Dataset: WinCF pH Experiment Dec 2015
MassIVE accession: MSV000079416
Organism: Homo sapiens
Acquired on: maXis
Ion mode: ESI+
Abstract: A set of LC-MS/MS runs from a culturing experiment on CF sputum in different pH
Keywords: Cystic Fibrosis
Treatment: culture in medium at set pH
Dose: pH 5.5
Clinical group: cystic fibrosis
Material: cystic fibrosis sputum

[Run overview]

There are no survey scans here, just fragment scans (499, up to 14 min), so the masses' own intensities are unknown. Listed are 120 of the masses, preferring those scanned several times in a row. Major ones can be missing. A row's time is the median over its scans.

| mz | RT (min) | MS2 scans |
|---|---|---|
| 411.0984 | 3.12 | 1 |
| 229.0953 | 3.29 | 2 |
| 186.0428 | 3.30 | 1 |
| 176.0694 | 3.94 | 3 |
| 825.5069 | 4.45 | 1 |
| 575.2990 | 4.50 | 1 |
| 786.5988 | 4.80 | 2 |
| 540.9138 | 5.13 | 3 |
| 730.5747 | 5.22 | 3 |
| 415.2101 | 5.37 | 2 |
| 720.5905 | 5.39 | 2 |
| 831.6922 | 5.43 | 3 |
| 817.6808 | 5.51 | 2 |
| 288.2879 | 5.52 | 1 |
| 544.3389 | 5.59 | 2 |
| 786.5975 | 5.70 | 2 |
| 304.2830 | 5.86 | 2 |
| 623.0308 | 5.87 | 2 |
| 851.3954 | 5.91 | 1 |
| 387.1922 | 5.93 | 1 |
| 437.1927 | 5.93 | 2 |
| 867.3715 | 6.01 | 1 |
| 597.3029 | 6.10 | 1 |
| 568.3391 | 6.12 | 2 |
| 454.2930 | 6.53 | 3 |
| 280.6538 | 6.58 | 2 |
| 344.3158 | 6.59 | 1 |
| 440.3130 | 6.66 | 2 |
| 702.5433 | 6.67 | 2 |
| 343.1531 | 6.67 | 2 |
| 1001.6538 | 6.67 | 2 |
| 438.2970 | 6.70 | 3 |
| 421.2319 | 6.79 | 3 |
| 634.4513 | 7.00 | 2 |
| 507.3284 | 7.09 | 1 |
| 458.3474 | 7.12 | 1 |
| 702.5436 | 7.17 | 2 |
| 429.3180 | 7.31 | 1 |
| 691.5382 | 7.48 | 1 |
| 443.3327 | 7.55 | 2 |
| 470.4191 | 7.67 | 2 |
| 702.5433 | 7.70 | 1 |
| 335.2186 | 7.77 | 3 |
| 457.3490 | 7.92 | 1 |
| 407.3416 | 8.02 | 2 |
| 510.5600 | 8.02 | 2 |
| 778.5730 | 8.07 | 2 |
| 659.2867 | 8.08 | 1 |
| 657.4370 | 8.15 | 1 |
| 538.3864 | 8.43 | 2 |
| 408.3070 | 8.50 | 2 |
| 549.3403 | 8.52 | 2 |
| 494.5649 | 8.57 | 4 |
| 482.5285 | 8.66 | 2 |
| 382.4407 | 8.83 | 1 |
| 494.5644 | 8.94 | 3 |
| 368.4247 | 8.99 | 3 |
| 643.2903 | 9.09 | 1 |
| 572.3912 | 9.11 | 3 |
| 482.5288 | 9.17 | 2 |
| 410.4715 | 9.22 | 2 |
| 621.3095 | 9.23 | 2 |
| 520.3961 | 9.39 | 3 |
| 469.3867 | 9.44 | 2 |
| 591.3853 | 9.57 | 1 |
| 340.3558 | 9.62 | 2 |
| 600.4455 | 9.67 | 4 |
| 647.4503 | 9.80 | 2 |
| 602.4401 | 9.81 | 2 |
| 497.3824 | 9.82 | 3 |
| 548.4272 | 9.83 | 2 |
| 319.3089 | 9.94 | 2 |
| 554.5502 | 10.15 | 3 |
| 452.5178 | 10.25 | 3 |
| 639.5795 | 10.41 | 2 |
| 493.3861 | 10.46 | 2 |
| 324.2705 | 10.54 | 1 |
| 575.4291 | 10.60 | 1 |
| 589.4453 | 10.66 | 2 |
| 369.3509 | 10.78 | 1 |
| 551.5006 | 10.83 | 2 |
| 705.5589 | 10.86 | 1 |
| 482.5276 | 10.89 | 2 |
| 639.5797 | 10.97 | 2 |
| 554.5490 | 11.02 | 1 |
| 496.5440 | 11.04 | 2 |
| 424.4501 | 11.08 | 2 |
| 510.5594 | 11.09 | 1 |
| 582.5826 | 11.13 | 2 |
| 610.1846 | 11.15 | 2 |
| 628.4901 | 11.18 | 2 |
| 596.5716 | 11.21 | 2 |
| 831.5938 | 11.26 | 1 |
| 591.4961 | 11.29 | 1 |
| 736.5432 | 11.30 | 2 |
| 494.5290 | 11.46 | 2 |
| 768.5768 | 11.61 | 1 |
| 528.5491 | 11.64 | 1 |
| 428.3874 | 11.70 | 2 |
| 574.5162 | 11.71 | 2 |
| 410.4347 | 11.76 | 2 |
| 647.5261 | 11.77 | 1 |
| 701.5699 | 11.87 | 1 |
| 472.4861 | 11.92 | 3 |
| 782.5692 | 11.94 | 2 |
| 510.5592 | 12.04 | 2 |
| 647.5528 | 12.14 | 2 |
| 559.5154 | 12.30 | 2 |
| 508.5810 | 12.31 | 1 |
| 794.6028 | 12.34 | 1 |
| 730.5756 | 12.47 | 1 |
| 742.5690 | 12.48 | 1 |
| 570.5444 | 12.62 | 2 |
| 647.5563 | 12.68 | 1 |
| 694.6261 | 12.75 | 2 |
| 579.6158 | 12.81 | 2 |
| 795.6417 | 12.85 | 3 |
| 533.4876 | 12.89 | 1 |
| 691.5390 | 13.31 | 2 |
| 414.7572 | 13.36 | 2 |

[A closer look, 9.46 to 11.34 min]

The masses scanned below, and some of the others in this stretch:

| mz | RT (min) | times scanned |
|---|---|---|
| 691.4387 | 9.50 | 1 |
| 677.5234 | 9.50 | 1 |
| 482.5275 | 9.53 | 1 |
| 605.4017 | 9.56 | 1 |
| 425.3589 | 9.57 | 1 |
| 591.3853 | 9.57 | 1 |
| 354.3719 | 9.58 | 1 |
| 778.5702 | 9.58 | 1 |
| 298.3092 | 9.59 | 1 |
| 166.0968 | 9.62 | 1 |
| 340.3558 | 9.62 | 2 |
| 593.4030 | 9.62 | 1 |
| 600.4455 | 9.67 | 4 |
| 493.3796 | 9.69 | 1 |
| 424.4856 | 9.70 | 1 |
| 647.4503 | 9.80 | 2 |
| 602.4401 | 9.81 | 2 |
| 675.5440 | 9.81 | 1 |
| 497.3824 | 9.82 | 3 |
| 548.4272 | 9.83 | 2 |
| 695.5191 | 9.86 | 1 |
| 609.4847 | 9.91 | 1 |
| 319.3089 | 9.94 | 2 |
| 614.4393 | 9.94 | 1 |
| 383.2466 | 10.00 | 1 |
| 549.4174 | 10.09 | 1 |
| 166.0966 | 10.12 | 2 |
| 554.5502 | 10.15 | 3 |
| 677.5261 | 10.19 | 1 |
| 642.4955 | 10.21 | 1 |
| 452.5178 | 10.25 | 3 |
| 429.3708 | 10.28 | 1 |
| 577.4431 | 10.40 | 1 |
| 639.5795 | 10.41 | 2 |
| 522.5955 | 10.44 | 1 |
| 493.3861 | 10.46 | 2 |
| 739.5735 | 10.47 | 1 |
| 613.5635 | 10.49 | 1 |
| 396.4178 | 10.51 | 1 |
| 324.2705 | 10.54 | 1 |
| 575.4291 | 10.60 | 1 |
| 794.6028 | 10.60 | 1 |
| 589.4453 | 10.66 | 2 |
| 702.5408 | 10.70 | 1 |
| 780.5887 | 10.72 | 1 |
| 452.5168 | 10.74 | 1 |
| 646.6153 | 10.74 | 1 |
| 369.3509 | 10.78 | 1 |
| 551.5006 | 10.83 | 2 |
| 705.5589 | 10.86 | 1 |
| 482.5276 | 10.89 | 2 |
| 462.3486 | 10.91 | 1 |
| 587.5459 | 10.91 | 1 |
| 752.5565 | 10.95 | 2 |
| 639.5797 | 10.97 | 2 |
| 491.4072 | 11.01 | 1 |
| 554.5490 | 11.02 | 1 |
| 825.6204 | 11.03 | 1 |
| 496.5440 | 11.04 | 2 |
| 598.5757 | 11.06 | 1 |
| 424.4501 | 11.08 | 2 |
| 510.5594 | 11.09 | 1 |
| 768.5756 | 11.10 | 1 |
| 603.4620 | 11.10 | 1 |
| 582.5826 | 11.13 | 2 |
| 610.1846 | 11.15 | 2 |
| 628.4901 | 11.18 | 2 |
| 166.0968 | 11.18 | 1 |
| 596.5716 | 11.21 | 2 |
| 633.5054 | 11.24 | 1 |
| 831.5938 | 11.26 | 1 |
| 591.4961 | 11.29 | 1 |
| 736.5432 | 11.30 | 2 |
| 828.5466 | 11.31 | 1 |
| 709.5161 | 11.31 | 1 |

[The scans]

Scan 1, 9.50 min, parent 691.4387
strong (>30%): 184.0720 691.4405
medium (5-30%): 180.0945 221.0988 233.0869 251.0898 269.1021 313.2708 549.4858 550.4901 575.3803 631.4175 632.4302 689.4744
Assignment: Mass differences fit C2H4O2 to 631.4175.

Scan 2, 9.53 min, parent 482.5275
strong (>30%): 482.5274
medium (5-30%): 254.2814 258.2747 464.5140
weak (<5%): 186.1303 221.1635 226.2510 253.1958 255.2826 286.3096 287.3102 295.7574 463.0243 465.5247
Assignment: Best ion formula, uncertain: C32H68NO+. A better scan would help confirm this.

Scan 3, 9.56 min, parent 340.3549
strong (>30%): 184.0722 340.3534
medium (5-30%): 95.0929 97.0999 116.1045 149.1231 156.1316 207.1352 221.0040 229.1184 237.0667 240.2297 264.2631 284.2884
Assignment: Fragments with one fitting formula: 97.0999 C7H13+.

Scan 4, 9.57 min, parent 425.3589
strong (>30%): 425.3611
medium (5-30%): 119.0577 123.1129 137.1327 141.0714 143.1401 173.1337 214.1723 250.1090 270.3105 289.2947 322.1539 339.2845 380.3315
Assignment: Fragments with one fitting formula: 137.1327 C10H17+.

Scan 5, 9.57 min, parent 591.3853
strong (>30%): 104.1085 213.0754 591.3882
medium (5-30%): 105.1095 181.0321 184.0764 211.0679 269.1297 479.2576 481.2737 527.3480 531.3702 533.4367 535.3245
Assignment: Mass differences fit C4H8 to 535.3245.

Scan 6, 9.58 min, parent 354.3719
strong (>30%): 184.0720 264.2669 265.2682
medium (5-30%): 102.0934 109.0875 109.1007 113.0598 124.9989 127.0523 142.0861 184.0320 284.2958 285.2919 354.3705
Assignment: Fragments with one fitting formula: 113.0598 C6H9O2+, 109.1007 C8H13+.

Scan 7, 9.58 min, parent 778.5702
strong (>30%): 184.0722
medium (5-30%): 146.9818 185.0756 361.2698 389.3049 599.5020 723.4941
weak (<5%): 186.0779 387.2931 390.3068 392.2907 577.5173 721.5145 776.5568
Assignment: Best ion formula, uncertain: C43H82NNaO7P+. Confidence 0.74. Class: Glycerophospholipids.
Fragment ions: 389.3049: C25H41O3+; 146.9818: C2H5NaO4P+

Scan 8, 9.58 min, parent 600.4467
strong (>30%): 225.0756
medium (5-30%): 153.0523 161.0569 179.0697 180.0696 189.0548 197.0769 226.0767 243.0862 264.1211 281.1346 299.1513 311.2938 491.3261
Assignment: Ion C33H62NO8+, likely [M+NH4]+ of C33H58O8; structure open. A better scan would help confirm this. Confidence 0.75.
Fragment ions: 311.2938: C20H39O2+; 299.1513: C18H21NO3+•; 264.1211: C14H18NO4+; 243.0862: C11H15O6+; 225.0756: C11H13O5+; 189.0548: C11H9O3+; 179.0697: C10H11O3+

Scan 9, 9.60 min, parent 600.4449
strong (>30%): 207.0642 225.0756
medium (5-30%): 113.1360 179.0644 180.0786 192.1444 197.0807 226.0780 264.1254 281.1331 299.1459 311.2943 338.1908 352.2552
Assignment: Ion C33H62NO8+, likely [M+NH4]+ of C33H58O8; structure open. A better scan would help confirm this. Confidence 0.75.
Fragment ions: 311.2943: C20H39O2+; 299.1459: C15H23O6+; 225.0756: C11H13O5+; 207.0642: C11H11O4+; 197.0807: C10H13O4+

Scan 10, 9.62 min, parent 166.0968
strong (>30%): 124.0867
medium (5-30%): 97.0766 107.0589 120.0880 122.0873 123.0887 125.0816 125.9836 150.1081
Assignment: Ion C8H12N3O+, likely [M+H]+ of C8H11N3O; structure open. Confidence 0.78.
Chance of each structure for C8H11N3O [M+H]+: CC(=O)Nc1nc(N)ccc1C (in silico) (8%); CC(=O)Nc1cc(C)cc(N)n1 (in silico) (5%); CC(=O)Nc1ccc(C)c(N)n1 (in silico) (4%); something else (83%)
Fragment ions: 124.0867: C6H10N3+ loss of C2H2O; 107.0589: C6H7N2+ loss of C2H5NO; 97.0766: C5H9N2+ loss of C3H3NO

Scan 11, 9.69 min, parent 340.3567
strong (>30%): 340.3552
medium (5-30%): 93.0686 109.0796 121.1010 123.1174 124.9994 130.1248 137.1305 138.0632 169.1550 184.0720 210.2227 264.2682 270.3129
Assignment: Fragments with one fitting formula: 123.1174 C9H15+, 121.1010 C9H13+.

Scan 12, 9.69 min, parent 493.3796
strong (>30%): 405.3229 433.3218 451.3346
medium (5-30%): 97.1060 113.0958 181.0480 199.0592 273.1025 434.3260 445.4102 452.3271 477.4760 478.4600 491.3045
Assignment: Mass differences fit C3H6 to 451.3346.

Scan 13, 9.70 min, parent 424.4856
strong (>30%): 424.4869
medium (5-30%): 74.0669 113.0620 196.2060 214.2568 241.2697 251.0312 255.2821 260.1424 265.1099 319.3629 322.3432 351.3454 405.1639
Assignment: Best ion formula, uncertain: C29H62N+. A better scan would help confirm this.

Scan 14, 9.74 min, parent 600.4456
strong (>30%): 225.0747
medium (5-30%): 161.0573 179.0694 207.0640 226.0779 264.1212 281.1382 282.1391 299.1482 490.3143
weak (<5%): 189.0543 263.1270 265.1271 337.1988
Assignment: Best ion formula, uncertain: C33H62NO8+. Confidence 0.66.
Fragment ions: 299.1482: C15H23O6+; 281.1382: C15H21O5+; 265.1271: C11H21O7+; 264.1212: C14H18NO4+; 263.1270: C15H19O4+; 225.0747: C11H13O5+; 207.0640: C11H11O4+; 179.0694: C10H11O3+

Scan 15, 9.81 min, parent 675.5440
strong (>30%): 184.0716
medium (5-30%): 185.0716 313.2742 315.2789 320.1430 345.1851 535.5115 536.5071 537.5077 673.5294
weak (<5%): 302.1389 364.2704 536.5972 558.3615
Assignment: A weak lead: SM 32:1;O2, C37H75N2O6P, [M+H]+. A better scan would help confirm this. Confidence 0.64.

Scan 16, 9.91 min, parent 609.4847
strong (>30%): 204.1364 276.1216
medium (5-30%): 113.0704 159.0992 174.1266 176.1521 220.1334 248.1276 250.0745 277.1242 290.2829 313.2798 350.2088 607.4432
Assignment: Fragments with one fitting formula: 174.1266 C12H16N+, 113.0704 C5H9N2O+.

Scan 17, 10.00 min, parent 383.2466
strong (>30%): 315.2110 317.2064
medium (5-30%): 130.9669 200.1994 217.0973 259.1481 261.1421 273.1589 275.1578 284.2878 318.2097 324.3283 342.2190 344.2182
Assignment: Best ion formula, uncertain: C27H31N2+. Some main peaks are unassigned, so the spectrum may be mixed.

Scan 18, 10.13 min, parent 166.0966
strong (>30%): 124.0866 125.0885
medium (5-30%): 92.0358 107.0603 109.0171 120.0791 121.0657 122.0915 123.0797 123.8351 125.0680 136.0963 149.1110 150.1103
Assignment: Ion C8H12N3O+, likely [M+H]+ of C8H11N3O; structure open. A better scan would help confirm this. Confidence 0.88.
Fragment ions: 124.0866: C6H10N3+ loss of C2H2O; 107.0603: C6H7N2+ loss of C2H5NO

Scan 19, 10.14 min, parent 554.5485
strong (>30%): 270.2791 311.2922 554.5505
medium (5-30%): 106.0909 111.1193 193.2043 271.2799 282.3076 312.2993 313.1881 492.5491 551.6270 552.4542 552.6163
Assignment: Formula candidates: C35H72NO3+ 0.38.

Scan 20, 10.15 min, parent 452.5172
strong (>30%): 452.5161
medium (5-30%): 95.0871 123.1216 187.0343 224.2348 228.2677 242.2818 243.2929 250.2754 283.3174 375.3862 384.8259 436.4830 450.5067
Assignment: Best ion formula, uncertain: C31H66N+.

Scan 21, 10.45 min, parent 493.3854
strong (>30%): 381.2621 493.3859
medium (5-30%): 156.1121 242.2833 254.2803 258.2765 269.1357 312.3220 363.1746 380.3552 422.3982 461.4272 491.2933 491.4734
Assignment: Fragments with one fitting formula: 156.1121 C7H14N3O+.

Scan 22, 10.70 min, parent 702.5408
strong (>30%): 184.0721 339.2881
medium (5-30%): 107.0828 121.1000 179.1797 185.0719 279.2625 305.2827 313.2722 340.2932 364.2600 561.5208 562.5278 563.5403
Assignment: Composition C39H77NO7P+; not identified further. Confidence 1.00.
Fragment ions: 563.5403: C37H71O3+ loss of C2H6NO4P; 562.5278: C33H73NO3P+ loss of C6H4O4; 561.5208: C37H69O3+ loss of C2H8NO4P; 339.2881: C21H39O3+; 313.2722: C19H37O3+; 305.2827: C21H37O+; 179.1797: C13H23+; 121.1000: C9H13+

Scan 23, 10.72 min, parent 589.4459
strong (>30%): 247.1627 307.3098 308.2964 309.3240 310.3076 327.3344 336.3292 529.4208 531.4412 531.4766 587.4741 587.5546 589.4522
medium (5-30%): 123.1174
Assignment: Fragments with one fitting formula: 123.1174 C9H15+.

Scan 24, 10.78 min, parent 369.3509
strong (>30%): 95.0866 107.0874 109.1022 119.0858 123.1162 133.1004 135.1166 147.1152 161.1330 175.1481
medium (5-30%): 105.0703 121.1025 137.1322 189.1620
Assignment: Composition C27H45+; not identified further. Confidence 0.97. Class: Steroids and steroid derivatives.
Fragment ions: 189.1620: C14H21+ loss of C13H24; 175.1481: C13H19+ loss of C14H26; 161.1330: C12H17+; 147.1152: C11H15+; 137.1322: C10H17+; 135.1166: C10H15+; 133.1004: C10H13+; 123.1162: C9H15+; 119.0858: C9H11+; 105.0703: C8H9+

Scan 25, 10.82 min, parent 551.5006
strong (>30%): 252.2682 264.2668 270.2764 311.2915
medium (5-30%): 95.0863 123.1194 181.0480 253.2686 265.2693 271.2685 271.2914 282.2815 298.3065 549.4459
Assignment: Best ion formula, uncertain: C35H67O4+. Some main peaks are unassigned, so the spectrum may be mixed.

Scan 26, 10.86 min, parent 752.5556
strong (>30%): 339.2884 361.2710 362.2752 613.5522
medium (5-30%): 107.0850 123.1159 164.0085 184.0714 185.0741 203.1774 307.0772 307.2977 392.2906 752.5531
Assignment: Composition C43H79NO7P+; not identified further. Confidence 0.96. Class: Glycerophospholipids.
Fragment ions: 752.5531: C43H79NO7P+ (precursor); 613.5522: C41H73O3+ loss of C2H6NO4P; 361.2710: C23H37O3+; 339.2884: C21H39O3+; 307.2977: C21H39O+; 203.1774: C15H23+; 123.1159: C9H15+; 107.0850: C8H11+

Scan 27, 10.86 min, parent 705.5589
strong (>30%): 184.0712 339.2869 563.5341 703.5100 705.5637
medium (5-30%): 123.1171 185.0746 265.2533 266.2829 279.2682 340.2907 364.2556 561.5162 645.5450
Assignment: Fragments with one fitting formula: 123.1171 C9H15+.

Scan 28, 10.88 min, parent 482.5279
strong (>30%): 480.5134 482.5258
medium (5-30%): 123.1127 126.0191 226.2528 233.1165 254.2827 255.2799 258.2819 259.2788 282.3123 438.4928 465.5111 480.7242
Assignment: Best ion formula, uncertain: C32H68NO+. A better scan would help confirm this.

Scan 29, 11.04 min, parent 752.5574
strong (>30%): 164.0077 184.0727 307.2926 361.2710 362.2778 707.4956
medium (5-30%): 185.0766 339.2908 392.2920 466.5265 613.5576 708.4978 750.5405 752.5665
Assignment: Best ion formula, uncertain: C43H79NO7P+. Confidence 0.74.
Fragment ions: 708.4978: C40H71NO7P+ loss of C3H8; 707.4956: C41H72O7P+ loss of C2H7N; 362.2778: C23H38O3+•; 361.2710: C23H37O3+; 339.2908: C24H37N+•

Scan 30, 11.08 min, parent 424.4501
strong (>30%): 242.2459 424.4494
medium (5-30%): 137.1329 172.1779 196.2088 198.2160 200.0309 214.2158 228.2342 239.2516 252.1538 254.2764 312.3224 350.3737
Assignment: Best ion formula, uncertain: C28H58NO+. A better scan would help confirm this.

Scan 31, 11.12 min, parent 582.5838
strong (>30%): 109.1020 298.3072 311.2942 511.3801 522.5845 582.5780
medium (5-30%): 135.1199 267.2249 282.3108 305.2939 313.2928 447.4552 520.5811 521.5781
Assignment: Unknown.

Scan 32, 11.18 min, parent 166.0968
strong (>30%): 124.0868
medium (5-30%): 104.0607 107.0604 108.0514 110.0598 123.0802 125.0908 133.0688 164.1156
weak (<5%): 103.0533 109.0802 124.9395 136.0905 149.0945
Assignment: Ion C8H12N3O+, likely [M+H]+ of C8H11N3O; structure open. Confidence 0.92.
Chance of each structure for C8H11N3O [M+H]+: N-(4,6-dimethylpyrimidin-2-yl)acetamide, CC(=O)Nc1nc(C)cc(C)n1 (18%); something else (82%)
Fragment ions: 124.0868: C6H10N3+ loss of C2H2O; 110.0598: C6H8NO+ loss of C2H4N2; 107.0604: C6H7N2+ loss of C2H5NO

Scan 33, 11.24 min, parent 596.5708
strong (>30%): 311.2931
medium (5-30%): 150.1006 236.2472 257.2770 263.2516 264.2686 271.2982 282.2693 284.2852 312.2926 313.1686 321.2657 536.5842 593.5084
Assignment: Not annotated.

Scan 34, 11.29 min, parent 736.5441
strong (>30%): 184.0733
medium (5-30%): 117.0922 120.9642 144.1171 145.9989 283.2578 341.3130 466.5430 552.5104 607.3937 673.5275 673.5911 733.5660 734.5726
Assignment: Likely the lipid PS O-33:0 (C39H78NO9P, [M+H]+). Confidence 0.74.
Fragment ions: 607.3937: C31H60O9P+ loss of C8H19N; 552.5104: C38H66NO+; 145.9989: C4H5NO3P+

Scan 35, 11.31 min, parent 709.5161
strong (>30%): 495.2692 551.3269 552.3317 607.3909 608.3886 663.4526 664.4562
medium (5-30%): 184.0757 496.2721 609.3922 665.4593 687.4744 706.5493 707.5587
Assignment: Mass differences fit C2H7N to 664.4562.

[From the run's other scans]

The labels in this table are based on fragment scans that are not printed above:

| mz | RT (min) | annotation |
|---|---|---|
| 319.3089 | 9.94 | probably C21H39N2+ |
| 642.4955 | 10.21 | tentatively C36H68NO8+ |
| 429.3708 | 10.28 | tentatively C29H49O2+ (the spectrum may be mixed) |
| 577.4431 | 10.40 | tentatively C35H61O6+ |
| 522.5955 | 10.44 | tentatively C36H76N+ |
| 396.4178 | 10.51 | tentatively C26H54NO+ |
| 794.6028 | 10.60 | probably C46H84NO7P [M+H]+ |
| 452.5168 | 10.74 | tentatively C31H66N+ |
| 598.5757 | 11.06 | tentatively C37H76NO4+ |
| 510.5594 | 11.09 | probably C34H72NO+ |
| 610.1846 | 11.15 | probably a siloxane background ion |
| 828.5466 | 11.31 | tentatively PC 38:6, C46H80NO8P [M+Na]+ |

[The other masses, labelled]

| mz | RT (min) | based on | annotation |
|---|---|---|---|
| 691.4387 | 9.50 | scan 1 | not assigned |
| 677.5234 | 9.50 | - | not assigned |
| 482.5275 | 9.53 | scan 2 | tentatively C32H68NO+ |
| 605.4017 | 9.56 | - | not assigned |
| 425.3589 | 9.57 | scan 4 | not assigned |
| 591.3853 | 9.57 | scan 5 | not assigned |
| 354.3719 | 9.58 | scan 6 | not assigned |
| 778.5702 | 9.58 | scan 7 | tentatively C43H82NNaO7P+ |
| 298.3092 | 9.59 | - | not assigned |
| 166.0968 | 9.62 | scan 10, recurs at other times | probably C8H11N3O [M+H]+ (perhaps background, or a peak's tail) |
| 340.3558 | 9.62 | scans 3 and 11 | not assigned |
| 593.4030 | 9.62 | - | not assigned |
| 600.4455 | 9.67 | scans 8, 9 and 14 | probably C33H58O8 [M+NH4]+ |
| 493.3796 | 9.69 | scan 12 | not assigned |
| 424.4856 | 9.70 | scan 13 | tentatively C29H62N+ |
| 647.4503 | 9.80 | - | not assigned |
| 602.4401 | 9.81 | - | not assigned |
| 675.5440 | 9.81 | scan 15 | tentatively SM 32:1;O2, C37H75N2O6P [M+H]+ |
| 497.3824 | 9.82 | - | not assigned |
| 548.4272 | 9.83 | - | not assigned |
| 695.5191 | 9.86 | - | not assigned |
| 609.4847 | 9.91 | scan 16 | not assigned |
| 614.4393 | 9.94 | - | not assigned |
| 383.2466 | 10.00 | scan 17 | tentatively C27H31N2+ (the spectrum may be mixed) |
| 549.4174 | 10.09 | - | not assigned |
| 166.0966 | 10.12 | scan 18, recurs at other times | probably C8H11N3O [M+H]+ (perhaps background, or a peak's tail) |
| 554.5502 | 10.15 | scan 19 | not assigned |
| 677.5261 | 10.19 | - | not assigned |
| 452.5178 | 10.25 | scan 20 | tentatively C31H66N+ |
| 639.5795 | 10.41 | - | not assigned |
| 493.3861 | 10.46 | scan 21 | not assigned |
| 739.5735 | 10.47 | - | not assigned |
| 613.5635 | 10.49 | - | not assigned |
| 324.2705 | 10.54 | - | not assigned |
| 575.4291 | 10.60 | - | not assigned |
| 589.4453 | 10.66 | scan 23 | not assigned |
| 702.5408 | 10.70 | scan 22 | C39H77NO7P+ |
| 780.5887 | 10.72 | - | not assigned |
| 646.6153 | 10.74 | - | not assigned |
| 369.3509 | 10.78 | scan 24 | C27H45+ |
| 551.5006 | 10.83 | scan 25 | tentatively C35H67O4+ (the spectrum may be mixed) |
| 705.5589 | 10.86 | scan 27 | not assigned |
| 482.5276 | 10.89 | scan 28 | tentatively C32H68NO+ |
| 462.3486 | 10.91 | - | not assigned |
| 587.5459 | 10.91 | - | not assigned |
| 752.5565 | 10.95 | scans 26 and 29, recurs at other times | C43H79NO7P+ (perhaps background, or a peak's tail) |
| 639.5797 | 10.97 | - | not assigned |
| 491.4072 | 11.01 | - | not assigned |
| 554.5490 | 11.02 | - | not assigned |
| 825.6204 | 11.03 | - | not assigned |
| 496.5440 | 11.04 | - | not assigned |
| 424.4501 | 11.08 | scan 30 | tentatively C28H58NO+ |
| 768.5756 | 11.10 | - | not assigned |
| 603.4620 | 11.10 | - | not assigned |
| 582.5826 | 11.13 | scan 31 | not assigned |
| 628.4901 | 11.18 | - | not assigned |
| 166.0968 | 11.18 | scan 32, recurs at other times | probably C8H11N3O [M+H]+ (perhaps background, or a peak's tail) |
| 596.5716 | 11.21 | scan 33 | not assigned |
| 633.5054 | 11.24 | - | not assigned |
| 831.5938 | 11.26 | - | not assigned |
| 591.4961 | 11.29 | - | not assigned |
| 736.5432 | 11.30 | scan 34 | likely PS O-33:0, C39H78NO9P [M+H]+ |
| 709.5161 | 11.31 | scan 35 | not assigned |